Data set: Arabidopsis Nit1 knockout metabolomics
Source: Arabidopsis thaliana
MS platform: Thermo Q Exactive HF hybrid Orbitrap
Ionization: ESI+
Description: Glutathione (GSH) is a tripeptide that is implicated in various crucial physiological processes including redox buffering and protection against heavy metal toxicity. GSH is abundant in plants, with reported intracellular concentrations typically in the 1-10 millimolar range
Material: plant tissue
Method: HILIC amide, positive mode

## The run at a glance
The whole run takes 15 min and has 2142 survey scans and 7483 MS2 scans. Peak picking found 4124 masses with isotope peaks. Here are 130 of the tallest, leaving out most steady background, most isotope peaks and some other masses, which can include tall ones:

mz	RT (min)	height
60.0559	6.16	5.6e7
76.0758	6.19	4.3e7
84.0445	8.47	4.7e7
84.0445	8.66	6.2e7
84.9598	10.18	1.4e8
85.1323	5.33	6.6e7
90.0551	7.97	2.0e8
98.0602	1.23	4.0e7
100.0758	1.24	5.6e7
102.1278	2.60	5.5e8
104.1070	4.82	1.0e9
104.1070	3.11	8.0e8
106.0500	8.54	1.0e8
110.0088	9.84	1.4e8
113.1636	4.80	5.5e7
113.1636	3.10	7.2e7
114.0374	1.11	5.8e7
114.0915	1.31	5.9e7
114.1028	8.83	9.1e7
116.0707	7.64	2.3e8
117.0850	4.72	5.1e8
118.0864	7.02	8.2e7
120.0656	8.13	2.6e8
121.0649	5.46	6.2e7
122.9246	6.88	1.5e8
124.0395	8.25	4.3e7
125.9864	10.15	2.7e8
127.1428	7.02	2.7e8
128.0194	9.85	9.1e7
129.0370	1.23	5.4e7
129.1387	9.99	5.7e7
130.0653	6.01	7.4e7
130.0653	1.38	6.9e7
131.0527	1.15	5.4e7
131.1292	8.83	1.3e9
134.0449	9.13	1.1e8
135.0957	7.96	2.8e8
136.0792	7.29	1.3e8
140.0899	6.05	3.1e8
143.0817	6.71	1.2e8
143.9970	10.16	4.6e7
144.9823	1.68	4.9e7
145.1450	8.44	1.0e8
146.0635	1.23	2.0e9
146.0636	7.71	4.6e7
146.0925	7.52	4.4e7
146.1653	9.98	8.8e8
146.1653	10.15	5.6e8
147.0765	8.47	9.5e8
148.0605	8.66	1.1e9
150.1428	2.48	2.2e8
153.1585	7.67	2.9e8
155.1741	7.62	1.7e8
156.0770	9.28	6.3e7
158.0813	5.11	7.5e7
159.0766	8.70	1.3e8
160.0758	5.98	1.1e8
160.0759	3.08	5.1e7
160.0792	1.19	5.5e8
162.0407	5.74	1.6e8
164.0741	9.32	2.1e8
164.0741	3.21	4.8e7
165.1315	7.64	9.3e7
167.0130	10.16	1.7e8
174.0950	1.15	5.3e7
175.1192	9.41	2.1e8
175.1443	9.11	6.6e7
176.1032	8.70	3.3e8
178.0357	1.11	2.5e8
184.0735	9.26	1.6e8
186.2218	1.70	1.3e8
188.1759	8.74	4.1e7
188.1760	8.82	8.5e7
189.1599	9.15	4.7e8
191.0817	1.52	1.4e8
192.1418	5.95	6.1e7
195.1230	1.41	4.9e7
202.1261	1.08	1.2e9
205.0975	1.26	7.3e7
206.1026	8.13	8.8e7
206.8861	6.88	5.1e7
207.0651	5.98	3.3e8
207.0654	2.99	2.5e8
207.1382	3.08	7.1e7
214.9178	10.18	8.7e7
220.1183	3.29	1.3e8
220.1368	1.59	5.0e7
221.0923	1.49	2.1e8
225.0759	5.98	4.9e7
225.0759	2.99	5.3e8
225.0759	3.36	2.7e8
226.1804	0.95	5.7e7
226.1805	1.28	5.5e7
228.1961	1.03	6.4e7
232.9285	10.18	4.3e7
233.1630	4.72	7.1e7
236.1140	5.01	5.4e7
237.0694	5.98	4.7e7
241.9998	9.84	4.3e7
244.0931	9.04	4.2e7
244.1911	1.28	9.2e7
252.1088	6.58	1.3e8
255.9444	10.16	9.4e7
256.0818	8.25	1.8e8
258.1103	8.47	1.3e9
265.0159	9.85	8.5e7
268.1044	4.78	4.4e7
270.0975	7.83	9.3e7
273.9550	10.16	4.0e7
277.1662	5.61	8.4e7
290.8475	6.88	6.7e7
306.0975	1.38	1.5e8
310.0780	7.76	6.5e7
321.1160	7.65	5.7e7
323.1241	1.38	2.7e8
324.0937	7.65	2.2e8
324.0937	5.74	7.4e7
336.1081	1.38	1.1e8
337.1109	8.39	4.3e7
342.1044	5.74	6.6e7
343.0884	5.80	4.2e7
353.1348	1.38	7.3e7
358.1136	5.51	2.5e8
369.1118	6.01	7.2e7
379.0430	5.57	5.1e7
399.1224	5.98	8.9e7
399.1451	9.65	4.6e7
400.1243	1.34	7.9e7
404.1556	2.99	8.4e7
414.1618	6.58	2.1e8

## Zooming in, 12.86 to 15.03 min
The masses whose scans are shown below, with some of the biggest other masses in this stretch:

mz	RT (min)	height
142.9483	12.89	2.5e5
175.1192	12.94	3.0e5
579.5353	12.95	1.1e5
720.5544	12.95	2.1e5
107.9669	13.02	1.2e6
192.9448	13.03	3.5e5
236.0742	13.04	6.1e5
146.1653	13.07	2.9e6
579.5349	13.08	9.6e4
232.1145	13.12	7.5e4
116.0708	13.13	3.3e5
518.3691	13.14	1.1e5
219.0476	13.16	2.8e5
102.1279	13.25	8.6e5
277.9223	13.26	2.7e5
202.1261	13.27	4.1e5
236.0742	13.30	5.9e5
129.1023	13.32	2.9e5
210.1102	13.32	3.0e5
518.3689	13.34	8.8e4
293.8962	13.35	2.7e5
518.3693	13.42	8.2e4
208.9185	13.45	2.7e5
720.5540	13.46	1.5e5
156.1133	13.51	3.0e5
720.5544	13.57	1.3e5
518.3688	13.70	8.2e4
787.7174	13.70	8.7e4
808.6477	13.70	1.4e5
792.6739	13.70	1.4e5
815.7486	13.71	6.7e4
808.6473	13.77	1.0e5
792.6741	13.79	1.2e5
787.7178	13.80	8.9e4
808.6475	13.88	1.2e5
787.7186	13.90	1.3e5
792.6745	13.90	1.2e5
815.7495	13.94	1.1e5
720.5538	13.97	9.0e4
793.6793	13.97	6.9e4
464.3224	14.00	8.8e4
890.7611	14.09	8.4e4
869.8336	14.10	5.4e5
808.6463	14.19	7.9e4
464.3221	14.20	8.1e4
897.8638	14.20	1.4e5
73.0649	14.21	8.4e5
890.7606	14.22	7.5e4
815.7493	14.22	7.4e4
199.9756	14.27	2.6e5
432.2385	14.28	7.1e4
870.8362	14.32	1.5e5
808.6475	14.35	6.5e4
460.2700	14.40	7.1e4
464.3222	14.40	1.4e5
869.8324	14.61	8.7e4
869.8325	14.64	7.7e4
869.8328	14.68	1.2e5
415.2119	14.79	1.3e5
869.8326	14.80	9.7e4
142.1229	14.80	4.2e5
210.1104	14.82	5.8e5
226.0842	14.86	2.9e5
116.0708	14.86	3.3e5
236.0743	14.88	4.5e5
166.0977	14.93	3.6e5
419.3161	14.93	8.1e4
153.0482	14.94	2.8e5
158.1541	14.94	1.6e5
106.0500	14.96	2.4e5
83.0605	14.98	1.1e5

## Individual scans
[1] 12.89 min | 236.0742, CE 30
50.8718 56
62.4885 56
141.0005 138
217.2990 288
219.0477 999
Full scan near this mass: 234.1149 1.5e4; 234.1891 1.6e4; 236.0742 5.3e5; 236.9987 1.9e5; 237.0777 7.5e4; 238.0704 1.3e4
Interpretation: Diphenylsulfone, O=S(=O)(c1ccccc1)c1ccccc1; C12H10O2S, [M+NH4]+. No standard was run. Class: Benzene and substituted derivatives.
Possible structures for C12H10O2S [M+NH4]+ (probability):
  Diphenylsulfone, O=S(=O)(c1ccccc1)c1ccccc1: 95%
  other: 5%
Peak formulas, by exact mass:
  141.0005 C6H5O2S+ (loss of C6H9N)
  219.0477 C12H11O2S+ (loss of NH3)

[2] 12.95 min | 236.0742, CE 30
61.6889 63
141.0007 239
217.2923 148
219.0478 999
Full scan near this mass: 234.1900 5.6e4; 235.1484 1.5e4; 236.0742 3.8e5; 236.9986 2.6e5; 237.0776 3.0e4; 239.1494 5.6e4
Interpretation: Diphenylsulfone, O=S(=O)(c1ccccc1)c1ccccc1; C12H10O2S, [M+NH4]+. No standard was run.
Possible structures for C12H10O2S [M+NH4]+ (probability):
  Diphenylsulfone, O=S(=O)(c1ccccc1)c1ccccc1: 95%
  other: 5%
Peak formulas, by exact mass:
  141.0007 C6H5O2S+ (loss of C6H9N)
  219.0478 C12H11O2S+ (loss of NH3)

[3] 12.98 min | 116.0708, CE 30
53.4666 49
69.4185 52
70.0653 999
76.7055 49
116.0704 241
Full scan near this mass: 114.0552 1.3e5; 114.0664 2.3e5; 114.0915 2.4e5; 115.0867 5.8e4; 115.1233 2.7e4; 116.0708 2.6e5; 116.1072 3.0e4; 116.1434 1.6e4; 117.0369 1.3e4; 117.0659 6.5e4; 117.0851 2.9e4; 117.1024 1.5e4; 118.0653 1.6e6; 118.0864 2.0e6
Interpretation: C5H10NO2+; most likely C5H9NO2 as [M+H]+. No structure assigned. This scan alone may not settle the call.
Possible structures for C5H9NO2 [M+H]+ (probability):
  Proline, O=C(O)C1CCCN1: 32%
  other: 68%
Peak formulas, by exact mass:
  70.0653 C4H8N+ (loss of CH2O2)
  116.0704 C5H10NO2+ (precursor)

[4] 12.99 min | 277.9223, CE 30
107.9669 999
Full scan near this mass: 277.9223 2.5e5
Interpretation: Reads as salt cluster ion (N3O9Na4+). This scan alone may not settle the call.

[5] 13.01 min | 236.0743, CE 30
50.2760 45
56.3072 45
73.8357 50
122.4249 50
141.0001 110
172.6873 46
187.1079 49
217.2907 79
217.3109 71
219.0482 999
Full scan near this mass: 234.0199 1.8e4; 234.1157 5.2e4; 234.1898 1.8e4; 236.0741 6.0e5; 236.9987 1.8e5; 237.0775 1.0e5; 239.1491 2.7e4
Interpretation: The ion is C12H14NO2S+.
Peak formulas, by exact mass:
  141.0001 C6H5O2S+ (loss of C6H9N)
  219.0482 C12H11O2S+ (loss of NH3)

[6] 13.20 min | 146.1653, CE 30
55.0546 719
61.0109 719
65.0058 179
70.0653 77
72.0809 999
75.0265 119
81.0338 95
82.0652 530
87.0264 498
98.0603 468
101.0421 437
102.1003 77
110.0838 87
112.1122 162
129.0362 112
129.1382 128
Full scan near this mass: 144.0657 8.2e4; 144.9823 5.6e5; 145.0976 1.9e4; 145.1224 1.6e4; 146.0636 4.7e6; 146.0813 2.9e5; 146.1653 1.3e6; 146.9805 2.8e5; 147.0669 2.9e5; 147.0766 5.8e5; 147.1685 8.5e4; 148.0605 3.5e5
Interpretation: Tentatively spermidine, NCCCCNCCCN (C7H19N3, [M+H]+). Some main peaks are unassigned, so the spectrum may be mixed. The spectrum may be mixed.

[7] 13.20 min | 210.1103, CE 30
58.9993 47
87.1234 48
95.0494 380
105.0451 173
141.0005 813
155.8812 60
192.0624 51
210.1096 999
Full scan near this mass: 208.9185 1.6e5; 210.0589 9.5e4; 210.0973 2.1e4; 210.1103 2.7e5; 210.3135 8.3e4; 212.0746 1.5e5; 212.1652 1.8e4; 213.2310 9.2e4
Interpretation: The ion is C9H17NNaO3+. This ion alone may not settle the call.

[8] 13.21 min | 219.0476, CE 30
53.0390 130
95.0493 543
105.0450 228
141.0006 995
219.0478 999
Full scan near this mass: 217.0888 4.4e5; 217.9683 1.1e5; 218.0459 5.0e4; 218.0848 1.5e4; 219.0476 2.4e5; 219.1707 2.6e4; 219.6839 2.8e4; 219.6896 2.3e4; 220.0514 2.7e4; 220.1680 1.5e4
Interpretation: [M+H]+ of C12H10O2S, probably Diphenylsulfone, O=S(=O)(c1ccccc1)c1ccccc1.
Possible structures for C12H10O2S [M+H]+ (probability):
  Diphenylsulfone, O=S(=O)(c1ccccc1)c1ccccc1: 90%
  other: 10%
Peak formulas, by exact mass:
  53.0390 C4H5+
  95.0493 C6H7O+
  141.0006 C6H5O2S+ (loss of C6H6)
  219.0478 C12H11O2S+ (precursor)

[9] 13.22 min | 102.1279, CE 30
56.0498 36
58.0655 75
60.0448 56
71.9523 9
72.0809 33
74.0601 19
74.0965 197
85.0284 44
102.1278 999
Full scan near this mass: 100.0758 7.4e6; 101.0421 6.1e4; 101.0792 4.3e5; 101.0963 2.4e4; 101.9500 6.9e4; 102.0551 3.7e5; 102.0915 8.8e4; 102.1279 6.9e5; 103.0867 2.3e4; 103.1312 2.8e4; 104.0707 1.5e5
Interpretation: C6H16N+; most likely C6H15N as [M+H]+. No structure assigned.
Possible structures for C6H15N [M+H]+ (probability):
  Triethylamine, CCN(CC)CC: 44%
  other: 56%
Peak formulas, by exact mass:
  58.0655 C3H8N+ (loss of C3H8)
  72.0809 C4H10N+ (loss of C2H6)
  74.0965 C4H12N+ (loss of C2H4)
  102.1278 C6H16N+ (precursor)

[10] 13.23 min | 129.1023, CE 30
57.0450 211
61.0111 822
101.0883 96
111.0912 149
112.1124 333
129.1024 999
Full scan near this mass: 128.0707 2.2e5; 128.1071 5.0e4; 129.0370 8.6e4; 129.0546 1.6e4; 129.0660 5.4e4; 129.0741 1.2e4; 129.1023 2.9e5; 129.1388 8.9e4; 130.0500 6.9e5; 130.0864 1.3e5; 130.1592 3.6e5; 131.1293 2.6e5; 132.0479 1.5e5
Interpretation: Best ion formula, uncertain: C6H13N2O+.

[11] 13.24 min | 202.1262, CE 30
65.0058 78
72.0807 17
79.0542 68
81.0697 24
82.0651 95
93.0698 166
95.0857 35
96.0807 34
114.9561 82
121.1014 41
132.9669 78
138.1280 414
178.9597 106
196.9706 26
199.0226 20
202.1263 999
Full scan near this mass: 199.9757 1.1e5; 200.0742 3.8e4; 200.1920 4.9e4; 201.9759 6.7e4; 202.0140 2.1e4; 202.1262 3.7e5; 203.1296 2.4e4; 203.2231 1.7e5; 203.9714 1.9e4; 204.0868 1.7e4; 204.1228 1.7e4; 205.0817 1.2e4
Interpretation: [M+H]+ of C10H19NOS, probably 9-methanesulfinylnonanenitrile, C[S+]([O-])CCCCCCCCC#N.
Possible structures for C10H19NOS [M+H]+ (probability):
  9-methanesulfinylnonanenitrile, C[S+]([O-])CCCCCCCCC#N: 78%
  other: 22%
Peak formulas, by exact mass:
  65.0058 CH5OS+
  72.0807 C4H10N+
  79.0542 C6H7+
  81.0697 C6H9+
  82.0651 C5H8N+
  93.0698 C7H9+
  95.0857 C7H11+
  96.0807 C6H10N+
  121.1014 C9H13+
  138.1280 C9H16N+ (loss of CH4OS)
  202.1263 C10H20NOS+ (precursor)

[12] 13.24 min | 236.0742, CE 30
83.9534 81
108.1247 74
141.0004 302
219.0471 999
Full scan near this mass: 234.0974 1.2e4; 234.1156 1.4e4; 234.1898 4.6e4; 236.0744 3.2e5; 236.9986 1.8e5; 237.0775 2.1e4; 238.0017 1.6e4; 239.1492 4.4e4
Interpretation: Best ion formula, uncertain: C12H14NO2S+.
Peak formulas, by exact mass:
  141.0004 C6H5O2S+ (loss of C6H9N)
  219.0471 C12H11O2S+ (loss of NH3)

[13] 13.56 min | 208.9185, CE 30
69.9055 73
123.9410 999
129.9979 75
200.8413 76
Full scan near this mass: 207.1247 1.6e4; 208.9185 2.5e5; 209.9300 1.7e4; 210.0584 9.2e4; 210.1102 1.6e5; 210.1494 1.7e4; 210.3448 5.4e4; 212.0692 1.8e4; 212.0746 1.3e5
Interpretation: Likely inorganic or metal-containing ion.

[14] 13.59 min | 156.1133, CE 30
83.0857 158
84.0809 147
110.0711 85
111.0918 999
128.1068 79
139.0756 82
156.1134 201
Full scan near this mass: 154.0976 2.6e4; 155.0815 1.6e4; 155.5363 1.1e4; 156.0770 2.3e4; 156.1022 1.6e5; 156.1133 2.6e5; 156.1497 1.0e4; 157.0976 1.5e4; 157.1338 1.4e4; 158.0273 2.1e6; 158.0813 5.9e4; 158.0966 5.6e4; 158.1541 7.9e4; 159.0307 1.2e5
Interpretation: C7H14N3O+; most likely C7H13N3O as [M+H]+. No structure assigned.
Peak formulas, by exact mass:
  83.0857 C6H11+ (loss of CH3N3O)
  84.0809 C5H10N+ (loss of C2H4N2O)
  110.0711 C5H8N3+ (loss of C2H6O)
  111.0918 C6H11N2+ (loss of CH3NO)
  156.1134 C7H14N3O+ (precursor)

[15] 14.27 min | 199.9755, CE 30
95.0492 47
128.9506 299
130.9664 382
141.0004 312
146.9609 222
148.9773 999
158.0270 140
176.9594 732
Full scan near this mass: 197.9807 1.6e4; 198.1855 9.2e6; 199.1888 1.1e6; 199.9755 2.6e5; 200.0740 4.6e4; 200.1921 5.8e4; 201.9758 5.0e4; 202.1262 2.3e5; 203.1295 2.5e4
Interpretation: Likely inorganic or metal-containing ion.

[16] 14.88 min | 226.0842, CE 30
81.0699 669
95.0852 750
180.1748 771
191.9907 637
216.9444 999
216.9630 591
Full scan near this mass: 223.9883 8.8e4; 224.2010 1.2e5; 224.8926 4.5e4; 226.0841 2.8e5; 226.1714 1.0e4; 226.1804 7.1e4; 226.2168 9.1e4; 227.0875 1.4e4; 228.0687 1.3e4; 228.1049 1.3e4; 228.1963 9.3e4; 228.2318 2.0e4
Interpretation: The ion is C9H17KNO3+. This ion alone may not settle the call.

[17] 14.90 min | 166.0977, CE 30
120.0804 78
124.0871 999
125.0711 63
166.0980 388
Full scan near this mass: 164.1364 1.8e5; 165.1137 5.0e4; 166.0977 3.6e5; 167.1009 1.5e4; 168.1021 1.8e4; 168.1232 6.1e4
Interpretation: C8H12N3O+; most likely C8H11N3O as [M+H]+. No structure assigned.
Peak formulas, by exact mass:
  124.0871 C6H10N3+ (loss of C2H2O)
  125.0711 C6H9N2O+ (loss of C2H3N)
  166.0980 C8H12N3O+ (precursor)

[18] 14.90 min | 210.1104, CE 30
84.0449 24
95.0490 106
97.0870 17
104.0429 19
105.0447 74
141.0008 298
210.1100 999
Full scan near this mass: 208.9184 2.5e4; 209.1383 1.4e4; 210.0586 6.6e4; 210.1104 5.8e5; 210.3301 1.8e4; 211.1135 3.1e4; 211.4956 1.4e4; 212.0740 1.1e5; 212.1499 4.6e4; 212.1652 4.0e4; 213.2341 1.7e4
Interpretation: The ion is C9H17NNaO3+. This ion alone may not settle the call.

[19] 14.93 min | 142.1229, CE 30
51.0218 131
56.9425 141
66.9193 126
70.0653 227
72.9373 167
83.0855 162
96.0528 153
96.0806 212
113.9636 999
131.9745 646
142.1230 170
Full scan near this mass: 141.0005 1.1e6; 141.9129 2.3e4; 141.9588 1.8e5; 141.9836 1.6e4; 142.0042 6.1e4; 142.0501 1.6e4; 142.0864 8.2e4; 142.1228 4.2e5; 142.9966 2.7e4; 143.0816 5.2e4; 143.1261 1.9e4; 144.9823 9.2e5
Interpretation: The ion is C8H16NO+. Possibly formed in the source. Some main peaks are unassigned, so the spectrum may be mixed.

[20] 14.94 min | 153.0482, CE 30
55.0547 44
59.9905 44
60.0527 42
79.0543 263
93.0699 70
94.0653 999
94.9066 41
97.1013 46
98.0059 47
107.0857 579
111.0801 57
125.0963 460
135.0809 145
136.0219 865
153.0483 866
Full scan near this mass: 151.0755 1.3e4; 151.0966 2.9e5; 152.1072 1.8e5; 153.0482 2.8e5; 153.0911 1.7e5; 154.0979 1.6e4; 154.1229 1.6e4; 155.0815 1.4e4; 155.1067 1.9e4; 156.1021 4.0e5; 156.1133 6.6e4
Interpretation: [M+H]+ of C7H8N2S; probably 1-Phenyl-2-thiourea, NC(=S)Nc1ccccc1 or a near isomer.
Possible structures for C7H8N2S [M+H]+ (probability):
  1-Phenyl-2-thiourea, NC(=S)Nc1ccccc1: 47%
  other: 53%
Peak formulas, by exact mass:
  55.0547 C4H7+ (loss of C3H2N2S)
  59.9905 CH2NS+ (loss of C6H7N)
  79.0543 C6H7+ (loss of CH2N2S)
  93.0699 C7H9+ (loss of N2S)
  94.0653 C6H8N+ (loss of CHNS)
  98.0059 C4H4NS+ (loss of C3H5N)
  136.0219 C7H6NS+ (loss of NH3)
  153.0483 C7H9N2S+ (precursor)

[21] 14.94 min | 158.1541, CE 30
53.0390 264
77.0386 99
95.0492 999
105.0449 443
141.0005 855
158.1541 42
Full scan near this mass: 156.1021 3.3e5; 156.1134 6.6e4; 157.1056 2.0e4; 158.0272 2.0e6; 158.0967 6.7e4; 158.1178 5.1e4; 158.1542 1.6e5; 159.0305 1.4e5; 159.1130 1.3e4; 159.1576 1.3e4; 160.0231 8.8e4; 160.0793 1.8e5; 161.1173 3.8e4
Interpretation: Best ion formula, uncertain: C9H20NO+. This spectrum alone may not be enough to confirm it. Some main peaks are unassigned, so the spectrum may be mixed. The spectrum may be mixed.

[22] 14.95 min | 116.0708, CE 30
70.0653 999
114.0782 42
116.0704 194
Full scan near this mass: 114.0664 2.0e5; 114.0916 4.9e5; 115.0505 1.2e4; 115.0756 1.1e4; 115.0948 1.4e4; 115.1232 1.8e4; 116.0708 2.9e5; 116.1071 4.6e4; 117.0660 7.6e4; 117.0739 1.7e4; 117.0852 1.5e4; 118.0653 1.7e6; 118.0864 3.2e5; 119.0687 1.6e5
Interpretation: [M+H]+ of C5H9NO2, probably Proline, O=C(O)C1CCCN1. This scan alone may not settle the call.
Possible structures for C5H9NO2 [M+H]+ (probability):
  Proline, O=C(O)C1CCCN1: 86%
  other: 14%
Peak formulas, by exact mass:
  70.0653 C4H8N+ pyrrolinium (proline/pyrrolidine immonium)
  116.0704 C5H10NO2+ (precursor)

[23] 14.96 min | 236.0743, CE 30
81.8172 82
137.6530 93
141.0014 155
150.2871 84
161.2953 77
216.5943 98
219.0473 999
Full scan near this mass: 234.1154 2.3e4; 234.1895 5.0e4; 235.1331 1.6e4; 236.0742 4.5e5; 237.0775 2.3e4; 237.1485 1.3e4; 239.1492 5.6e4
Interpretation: Diphenylsulfone, O=S(=O)(c1ccccc1)c1ccccc1; C12H10O2S, [M+NH4]+. No standard was run.
Possible structures for C12H10O2S [M+NH4]+ (probability):
  Diphenylsulfone, O=S(=O)(c1ccccc1)c1ccccc1: 95%
  other: 5%
Peak formulas, by exact mass:
  141.0014 C6H5O2S+ (loss of C6H9N)
  219.0473 C12H11O2S+ (loss of NH3)

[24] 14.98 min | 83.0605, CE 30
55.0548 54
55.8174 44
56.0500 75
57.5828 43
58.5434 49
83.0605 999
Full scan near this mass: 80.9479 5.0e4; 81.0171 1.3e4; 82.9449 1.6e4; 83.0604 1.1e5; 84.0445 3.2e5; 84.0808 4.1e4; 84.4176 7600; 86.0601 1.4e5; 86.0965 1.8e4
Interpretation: C4H7N2+; most likely C4H6N2 as [M+H]+. No structure assigned.

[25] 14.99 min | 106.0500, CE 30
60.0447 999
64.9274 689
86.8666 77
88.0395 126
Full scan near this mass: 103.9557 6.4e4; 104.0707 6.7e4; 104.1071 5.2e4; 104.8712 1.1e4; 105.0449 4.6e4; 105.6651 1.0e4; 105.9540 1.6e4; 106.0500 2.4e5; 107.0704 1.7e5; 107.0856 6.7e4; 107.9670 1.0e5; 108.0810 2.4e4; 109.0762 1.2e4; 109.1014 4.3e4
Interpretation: Tentatively SERINE, NC(CO)C(=O)O (C3H7NO3, [M+H]+).
Possible structures for C3H7NO3 [M+H]+ (probability):
  SERINE, NC(CO)C(=O)O: 61%
  other: 39%
Peak formulas, by exact mass:
  60.0447 C2H6NO+ (loss of CH2O2)
  88.0395 C3H6NO2+ (loss of H2O)

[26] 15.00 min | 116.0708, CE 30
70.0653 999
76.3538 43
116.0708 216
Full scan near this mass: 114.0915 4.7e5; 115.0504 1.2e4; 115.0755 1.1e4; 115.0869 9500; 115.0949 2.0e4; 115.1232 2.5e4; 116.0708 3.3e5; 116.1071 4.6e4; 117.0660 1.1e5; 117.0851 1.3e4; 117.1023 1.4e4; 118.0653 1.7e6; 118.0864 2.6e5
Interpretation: C5H10NO2+; most likely C5H9NO2 as [M+H]+. No structure assigned. This scan alone may not settle the call.
Possible structures for C5H9NO2 [M+H]+ (probability):
  Proline, O=C(O)C1CCCN1: 32%
  other: 68%
Peak formulas, by exact mass:
  70.0653 C4H8N+ (loss of CH2O2)
  116.0708 C5H10NO2+ (precursor)

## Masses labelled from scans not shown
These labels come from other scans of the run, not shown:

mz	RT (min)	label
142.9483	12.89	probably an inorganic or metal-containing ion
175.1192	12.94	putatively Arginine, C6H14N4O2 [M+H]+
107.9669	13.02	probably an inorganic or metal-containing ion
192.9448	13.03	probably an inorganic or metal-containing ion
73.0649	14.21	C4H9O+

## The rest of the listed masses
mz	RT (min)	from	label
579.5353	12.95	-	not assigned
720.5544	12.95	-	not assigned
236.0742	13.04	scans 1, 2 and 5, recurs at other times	Diphenylsulfone, C12H10O2S [M+NH4]+, usually a lab contaminant (perhaps background, or a peak's tail)
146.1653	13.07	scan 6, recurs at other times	tentatively spermidine, C7H19N3 [M+H]+ (the spectrum may be mixed) (perhaps background, or a peak's tail)
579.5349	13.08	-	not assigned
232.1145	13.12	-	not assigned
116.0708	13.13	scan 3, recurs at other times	probably C5H9NO2 [M+H]+ (perhaps background, or a peak's tail)
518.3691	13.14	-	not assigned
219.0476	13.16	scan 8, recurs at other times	likely Diphenylsulfone, C12H10O2S [M+H]+, usually a lab contaminant (perhaps background, or a peak's tail)
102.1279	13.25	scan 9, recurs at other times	probably C6H15N [M+H]+ (perhaps background, or a peak's tail)
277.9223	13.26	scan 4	probably a salt cluster ion
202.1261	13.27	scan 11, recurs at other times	likely 9-methanesulfinylnonanenitrile, C10H19NOS [M+H]+ (perhaps background, or a peak's tail)
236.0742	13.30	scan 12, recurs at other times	tentatively C12H14NO2S+ (perhaps background, or a peak's tail)
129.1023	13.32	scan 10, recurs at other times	tentatively C6H13N2O+ (perhaps background, or a peak's tail)
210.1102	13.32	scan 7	probably C9H17NNaO3+
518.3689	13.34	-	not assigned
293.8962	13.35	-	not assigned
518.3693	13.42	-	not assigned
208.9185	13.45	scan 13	probably an inorganic or metal-containing ion
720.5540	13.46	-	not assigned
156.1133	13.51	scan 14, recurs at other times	probably C7H13N3O [M+H]+ (perhaps background, or a peak's tail)
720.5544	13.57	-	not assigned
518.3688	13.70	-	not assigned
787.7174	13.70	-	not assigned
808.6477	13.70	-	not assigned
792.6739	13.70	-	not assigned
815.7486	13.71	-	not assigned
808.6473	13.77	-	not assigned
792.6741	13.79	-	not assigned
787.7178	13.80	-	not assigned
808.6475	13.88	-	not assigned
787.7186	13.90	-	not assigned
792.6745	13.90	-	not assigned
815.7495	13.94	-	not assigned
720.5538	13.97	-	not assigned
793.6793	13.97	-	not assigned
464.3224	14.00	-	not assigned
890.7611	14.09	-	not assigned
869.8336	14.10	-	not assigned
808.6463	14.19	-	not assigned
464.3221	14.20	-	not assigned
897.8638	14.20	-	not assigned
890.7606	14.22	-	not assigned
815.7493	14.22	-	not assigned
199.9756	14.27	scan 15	probably an inorganic or metal-containing ion
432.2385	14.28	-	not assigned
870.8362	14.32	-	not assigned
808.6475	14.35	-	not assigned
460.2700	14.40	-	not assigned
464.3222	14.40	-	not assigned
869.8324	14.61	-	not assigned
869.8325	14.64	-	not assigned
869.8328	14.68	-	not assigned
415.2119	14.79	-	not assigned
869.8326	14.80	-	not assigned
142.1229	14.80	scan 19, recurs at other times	probably C8H16NO+ (the spectrum may be mixed) (perhaps background, or a peak's tail)
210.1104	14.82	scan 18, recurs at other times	probably C9H17NNaO3+ (perhaps background, or a peak's tail)
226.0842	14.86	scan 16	probably C9H17KNO3+
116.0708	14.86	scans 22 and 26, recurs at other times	likely Proline, C5H9NO2 [M+H]+ (perhaps background, or a peak's tail)
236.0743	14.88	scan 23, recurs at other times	Diphenylsulfone, C12H10O2S [M+NH4]+, usually a lab contaminant (perhaps background, or a peak's tail)
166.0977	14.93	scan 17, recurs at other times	probably C8H11N3O [M+H]+ (perhaps background, or a peak's tail)
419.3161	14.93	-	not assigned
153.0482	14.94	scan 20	likely 1-Phenyl-2-thiourea or an isomer, C7H8N2S [M+H]+
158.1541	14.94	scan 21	tentatively C9H20NO+ (the spectrum may be mixed)
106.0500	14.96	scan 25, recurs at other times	tentatively SERINE, C3H7NO3 [M+H]+ (perhaps background, or a peak's tail)
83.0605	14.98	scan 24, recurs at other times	probably C4H6N2 [M+H]+ (perhaps background, or a peak's tail)